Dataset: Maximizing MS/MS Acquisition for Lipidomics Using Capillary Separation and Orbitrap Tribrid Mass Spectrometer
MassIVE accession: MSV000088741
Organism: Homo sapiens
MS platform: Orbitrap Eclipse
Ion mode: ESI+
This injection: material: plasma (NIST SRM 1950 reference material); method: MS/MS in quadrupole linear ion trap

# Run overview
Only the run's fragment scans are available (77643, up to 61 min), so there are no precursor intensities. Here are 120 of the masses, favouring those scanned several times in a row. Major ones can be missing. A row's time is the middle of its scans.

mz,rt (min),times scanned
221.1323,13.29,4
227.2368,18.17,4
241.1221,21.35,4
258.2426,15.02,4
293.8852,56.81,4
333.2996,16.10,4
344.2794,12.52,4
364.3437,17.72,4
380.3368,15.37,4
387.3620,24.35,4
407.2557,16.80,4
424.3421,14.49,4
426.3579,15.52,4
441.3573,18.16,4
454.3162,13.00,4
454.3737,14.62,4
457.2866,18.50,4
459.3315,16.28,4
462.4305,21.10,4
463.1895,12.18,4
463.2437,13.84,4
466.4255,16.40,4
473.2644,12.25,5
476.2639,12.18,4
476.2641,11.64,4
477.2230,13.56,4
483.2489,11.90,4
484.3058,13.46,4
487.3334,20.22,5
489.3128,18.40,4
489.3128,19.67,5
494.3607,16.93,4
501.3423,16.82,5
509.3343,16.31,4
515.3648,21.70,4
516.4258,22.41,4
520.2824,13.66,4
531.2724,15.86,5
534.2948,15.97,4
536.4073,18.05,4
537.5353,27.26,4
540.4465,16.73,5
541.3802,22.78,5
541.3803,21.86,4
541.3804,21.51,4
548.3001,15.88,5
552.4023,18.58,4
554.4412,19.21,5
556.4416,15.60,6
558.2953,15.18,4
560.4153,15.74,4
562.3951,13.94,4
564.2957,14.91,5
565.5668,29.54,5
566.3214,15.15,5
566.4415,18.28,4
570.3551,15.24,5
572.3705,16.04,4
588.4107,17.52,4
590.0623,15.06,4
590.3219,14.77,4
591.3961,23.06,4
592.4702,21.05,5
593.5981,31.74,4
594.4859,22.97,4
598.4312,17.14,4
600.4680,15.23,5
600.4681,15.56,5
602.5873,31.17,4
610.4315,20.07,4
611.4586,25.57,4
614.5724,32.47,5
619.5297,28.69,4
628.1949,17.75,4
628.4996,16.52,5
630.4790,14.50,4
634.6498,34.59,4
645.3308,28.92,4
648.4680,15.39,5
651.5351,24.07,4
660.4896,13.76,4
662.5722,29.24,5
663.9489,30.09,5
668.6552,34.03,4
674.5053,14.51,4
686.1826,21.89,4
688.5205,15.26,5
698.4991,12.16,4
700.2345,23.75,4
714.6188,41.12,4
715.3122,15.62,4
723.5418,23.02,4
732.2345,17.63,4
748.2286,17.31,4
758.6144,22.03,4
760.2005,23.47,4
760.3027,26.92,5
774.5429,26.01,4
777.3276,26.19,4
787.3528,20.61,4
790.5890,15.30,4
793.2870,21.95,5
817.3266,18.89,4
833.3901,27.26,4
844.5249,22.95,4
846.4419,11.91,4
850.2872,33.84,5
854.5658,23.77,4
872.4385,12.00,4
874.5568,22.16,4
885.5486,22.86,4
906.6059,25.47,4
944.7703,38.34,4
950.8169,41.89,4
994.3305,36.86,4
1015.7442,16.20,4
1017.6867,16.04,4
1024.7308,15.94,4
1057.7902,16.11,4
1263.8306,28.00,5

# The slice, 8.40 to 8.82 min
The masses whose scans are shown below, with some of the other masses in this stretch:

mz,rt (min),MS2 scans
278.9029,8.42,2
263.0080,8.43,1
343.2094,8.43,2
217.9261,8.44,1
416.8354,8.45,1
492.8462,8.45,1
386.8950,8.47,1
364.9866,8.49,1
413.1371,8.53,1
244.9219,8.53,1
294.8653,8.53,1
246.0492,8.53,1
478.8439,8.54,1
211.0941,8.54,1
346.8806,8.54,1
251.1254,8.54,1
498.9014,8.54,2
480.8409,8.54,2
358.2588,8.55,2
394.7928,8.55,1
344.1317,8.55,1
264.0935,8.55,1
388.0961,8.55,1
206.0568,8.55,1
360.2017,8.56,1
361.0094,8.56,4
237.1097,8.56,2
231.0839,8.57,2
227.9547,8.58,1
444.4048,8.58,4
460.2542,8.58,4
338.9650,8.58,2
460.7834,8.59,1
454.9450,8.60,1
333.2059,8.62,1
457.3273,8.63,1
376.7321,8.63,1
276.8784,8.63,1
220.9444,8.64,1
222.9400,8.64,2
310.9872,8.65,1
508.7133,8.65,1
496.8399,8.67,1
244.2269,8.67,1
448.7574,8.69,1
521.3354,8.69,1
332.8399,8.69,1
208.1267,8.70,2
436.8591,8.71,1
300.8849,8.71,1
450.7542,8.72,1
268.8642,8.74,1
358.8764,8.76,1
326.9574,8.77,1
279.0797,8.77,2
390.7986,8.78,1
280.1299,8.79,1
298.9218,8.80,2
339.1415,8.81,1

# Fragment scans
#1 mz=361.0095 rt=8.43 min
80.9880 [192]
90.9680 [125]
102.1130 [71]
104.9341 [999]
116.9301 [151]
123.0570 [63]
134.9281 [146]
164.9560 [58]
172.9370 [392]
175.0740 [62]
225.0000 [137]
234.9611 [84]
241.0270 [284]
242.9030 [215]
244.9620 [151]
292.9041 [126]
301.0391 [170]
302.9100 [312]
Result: Likely inorganic or metal-containing ion. This scan alone may not settle the call. (p = 0.78)

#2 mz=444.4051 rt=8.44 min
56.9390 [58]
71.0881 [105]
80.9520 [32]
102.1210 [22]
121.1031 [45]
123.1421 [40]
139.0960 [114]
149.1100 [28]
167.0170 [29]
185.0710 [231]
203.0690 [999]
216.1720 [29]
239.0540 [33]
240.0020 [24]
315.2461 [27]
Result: Ion formula probably C26H54NO4+.

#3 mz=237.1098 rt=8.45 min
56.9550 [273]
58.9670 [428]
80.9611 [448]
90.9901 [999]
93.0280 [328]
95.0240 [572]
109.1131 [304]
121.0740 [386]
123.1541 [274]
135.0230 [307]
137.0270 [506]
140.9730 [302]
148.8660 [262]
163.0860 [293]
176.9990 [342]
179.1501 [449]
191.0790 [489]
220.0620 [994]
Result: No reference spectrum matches. No confident formula.

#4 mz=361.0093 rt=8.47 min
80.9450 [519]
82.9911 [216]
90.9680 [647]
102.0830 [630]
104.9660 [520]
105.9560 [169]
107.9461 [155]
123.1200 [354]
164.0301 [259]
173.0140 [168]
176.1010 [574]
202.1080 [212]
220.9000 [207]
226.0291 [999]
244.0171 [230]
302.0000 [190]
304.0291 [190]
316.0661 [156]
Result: Likely inorganic or metal-containing ion. This scan alone may not settle the call. (p = 0.78)

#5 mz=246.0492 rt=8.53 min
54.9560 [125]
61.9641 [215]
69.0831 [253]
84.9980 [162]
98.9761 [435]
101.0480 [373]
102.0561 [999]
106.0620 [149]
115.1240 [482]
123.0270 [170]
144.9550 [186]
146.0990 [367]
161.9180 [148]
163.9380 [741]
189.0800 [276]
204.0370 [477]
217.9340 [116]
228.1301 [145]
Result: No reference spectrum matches. No confident formula. Mass differences fit C2H2O to 204.0370.

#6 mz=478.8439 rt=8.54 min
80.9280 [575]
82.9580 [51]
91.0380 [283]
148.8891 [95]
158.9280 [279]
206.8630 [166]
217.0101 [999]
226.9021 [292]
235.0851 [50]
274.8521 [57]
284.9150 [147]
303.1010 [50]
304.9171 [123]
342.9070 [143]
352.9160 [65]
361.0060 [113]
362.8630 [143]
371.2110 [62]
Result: Likely inorganic or metal-containing ion. (p = 0.65)

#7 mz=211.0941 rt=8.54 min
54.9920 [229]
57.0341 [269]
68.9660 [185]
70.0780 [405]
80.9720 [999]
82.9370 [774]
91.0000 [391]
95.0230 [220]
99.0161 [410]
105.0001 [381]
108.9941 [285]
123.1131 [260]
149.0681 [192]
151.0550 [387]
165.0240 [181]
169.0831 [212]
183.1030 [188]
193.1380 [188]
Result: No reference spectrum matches. No confident formula. Mass differences fit C2H2O to 169.0831.

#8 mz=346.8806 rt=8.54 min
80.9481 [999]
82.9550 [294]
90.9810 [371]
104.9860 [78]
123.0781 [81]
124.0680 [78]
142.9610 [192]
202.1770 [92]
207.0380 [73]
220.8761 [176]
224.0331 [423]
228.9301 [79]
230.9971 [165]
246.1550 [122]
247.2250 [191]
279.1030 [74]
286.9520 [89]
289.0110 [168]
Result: Likely inorganic or metal-containing ion. This scan alone may not settle the call. (p = 0.78)

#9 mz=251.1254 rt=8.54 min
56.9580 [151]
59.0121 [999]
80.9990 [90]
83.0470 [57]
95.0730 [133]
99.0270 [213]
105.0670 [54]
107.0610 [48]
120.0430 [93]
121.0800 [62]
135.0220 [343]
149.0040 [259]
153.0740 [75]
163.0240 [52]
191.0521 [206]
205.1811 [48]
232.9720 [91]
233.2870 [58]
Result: Ion formula probably C12H20NaO4+.

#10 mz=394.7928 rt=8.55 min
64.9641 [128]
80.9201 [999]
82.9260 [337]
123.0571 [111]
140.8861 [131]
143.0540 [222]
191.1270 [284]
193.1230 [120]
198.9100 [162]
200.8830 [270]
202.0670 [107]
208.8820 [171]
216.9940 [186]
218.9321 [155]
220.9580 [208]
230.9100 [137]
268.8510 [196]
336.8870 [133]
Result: Likely inorganic or metal-containing ion. (p = 0.65)

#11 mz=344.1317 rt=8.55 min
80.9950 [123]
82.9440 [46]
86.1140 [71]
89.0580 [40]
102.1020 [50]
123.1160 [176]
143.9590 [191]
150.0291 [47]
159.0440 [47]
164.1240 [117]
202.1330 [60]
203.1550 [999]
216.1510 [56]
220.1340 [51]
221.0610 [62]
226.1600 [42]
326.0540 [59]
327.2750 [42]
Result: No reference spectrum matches. No confident formula.

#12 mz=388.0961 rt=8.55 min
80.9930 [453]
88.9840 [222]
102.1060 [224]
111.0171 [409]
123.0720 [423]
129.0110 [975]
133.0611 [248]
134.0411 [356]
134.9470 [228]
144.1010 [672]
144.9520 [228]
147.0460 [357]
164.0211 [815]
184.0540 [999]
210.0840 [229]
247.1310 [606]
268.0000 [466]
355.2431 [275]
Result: Ion formula probably C18H18N3O5S+.

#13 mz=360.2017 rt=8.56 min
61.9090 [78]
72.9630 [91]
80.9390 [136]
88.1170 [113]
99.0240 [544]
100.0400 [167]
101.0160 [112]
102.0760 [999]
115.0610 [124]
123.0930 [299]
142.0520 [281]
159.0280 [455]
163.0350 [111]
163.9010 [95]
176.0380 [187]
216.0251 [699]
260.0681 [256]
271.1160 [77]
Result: Ion formula probably C17H30NO7+.

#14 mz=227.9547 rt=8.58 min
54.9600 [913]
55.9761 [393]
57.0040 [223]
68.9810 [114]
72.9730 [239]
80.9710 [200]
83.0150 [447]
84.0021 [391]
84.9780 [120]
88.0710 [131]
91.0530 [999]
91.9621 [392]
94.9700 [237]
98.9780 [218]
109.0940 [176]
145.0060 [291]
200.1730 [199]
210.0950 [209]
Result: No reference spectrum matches. No confident formula.

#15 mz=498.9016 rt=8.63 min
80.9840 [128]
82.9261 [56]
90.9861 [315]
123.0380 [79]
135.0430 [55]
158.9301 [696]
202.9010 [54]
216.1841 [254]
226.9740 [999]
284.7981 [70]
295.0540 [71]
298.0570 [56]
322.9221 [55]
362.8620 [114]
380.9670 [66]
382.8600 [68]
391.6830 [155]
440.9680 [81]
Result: Likely salt cluster ion. (p = 0.65)

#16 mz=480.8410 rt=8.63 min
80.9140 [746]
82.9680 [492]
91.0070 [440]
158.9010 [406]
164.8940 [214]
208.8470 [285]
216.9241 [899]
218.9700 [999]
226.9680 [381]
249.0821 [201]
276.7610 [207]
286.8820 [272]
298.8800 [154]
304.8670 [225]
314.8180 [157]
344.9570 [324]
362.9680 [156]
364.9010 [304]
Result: Likely inorganic or metal-containing ion. (p = 0.65)

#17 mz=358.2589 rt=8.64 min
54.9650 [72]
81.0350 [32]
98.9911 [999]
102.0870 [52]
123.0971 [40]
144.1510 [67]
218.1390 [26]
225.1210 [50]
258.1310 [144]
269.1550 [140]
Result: Ion formula probably C19H36NO5+. This scan alone may not settle the call. Some main peaks are unassigned, so the spectrum may be mixed.

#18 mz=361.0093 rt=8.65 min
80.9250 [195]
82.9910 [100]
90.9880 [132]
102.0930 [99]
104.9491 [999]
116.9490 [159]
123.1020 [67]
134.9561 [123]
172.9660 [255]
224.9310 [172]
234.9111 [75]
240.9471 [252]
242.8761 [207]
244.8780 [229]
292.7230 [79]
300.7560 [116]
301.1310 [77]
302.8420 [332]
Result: Likely inorganic or metal-containing ion. (p = 0.65)

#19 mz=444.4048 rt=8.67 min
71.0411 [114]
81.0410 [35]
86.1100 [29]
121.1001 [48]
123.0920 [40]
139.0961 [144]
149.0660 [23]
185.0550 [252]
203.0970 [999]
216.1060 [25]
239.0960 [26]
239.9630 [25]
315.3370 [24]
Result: Ion formula probably C26H54NO4+. This scan alone may not settle the call. Some main peaks are unassigned, so the spectrum may be mixed.

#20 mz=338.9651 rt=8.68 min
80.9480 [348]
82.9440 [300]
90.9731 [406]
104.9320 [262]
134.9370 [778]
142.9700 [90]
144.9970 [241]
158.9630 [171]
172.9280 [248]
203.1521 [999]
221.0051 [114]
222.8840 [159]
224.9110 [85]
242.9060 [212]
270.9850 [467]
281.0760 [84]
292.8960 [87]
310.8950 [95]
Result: Likely inorganic or metal-containing ion. (p = 0.65)

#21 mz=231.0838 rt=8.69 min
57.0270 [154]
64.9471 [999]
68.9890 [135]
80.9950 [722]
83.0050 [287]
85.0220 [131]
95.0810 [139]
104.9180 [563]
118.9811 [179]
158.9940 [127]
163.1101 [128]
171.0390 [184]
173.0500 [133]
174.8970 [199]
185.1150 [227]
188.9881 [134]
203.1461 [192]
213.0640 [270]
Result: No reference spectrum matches. No confident formula.

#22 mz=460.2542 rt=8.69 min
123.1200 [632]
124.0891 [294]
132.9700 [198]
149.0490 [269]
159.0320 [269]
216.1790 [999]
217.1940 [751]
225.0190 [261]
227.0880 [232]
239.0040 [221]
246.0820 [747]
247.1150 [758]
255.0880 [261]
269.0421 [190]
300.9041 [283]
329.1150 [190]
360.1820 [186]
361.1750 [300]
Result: Ion formula probably C22H38NO9+. This scan alone may not settle the call. Some main peaks are unassigned, so the spectrum may be mixed.

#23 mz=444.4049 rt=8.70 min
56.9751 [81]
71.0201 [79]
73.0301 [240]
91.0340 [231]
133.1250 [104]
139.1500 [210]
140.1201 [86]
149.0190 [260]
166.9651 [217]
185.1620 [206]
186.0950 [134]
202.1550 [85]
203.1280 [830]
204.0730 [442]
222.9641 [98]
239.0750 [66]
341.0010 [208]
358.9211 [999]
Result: Ion formula probably C26H54NO4+. Some main peaks are unassigned, so the spectrum may be mixed.

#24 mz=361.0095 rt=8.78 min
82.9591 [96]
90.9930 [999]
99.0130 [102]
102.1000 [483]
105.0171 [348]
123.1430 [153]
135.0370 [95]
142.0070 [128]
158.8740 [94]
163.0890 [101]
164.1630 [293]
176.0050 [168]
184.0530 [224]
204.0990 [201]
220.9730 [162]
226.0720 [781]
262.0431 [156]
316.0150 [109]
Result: Likely inorganic or metal-containing ion. This scan alone may not settle the call. (p = 0.78)

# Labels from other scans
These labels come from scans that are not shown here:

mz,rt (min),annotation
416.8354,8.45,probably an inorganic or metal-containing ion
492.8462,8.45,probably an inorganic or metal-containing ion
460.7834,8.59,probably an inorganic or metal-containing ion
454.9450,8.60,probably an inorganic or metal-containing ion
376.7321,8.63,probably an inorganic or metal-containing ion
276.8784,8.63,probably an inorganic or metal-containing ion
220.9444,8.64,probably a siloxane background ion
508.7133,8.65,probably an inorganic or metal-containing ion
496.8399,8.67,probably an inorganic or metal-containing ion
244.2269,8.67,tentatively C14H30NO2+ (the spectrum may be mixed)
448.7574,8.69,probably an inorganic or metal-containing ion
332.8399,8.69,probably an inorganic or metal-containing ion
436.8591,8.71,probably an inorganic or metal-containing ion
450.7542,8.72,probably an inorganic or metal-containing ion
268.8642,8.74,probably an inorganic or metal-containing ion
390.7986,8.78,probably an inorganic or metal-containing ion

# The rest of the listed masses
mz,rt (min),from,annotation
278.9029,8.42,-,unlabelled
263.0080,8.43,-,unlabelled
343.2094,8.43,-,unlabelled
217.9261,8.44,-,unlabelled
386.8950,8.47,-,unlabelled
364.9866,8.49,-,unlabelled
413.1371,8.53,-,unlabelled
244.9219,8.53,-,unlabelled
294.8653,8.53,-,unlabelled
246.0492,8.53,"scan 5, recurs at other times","unlabelled (perhaps background, or a peak's tail)"
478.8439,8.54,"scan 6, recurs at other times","probably an inorganic or metal-containing ion (perhaps background, or a peak's tail)"
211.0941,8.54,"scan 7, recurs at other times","unlabelled (perhaps background, or a peak's tail)"
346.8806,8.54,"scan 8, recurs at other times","probably an inorganic or metal-containing ion (perhaps background, or a peak's tail)"
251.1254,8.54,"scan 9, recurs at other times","tentatively C12H20NaO4+ (perhaps background, or a peak's tail)"
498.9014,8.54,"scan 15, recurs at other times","probably a salt cluster ion (perhaps background, or a peak's tail)"
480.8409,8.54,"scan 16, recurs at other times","probably an inorganic or metal-containing ion (perhaps background, or a peak's tail)"
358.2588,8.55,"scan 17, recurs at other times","tentatively C19H36NO5+ (the spectrum may be mixed) (perhaps background, or a peak's tail)"
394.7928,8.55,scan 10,probably an inorganic or metal-containing ion
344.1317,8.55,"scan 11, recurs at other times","unlabelled (perhaps background, or a peak's tail)"
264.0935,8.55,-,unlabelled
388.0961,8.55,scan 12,tentatively C18H18N3O5S+
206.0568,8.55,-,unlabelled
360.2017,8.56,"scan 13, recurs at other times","tentatively C17H30NO7+ (perhaps background, or a peak's tail)"
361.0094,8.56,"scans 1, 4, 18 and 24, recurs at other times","probably an inorganic or metal-containing ion (perhaps background, or a peak's tail)"
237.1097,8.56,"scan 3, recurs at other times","unlabelled (perhaps background, or a peak's tail)"
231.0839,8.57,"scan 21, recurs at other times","unlabelled (perhaps background, or a peak's tail)"
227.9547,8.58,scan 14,unlabelled
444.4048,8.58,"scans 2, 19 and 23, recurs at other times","tentatively C26H54NO4+ (perhaps background, or a peak's tail)"
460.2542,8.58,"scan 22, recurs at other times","tentatively C22H38NO9+ (the spectrum may be mixed) (perhaps background, or a peak's tail)"
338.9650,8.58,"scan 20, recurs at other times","probably an inorganic or metal-containing ion (perhaps background, or a peak's tail)"
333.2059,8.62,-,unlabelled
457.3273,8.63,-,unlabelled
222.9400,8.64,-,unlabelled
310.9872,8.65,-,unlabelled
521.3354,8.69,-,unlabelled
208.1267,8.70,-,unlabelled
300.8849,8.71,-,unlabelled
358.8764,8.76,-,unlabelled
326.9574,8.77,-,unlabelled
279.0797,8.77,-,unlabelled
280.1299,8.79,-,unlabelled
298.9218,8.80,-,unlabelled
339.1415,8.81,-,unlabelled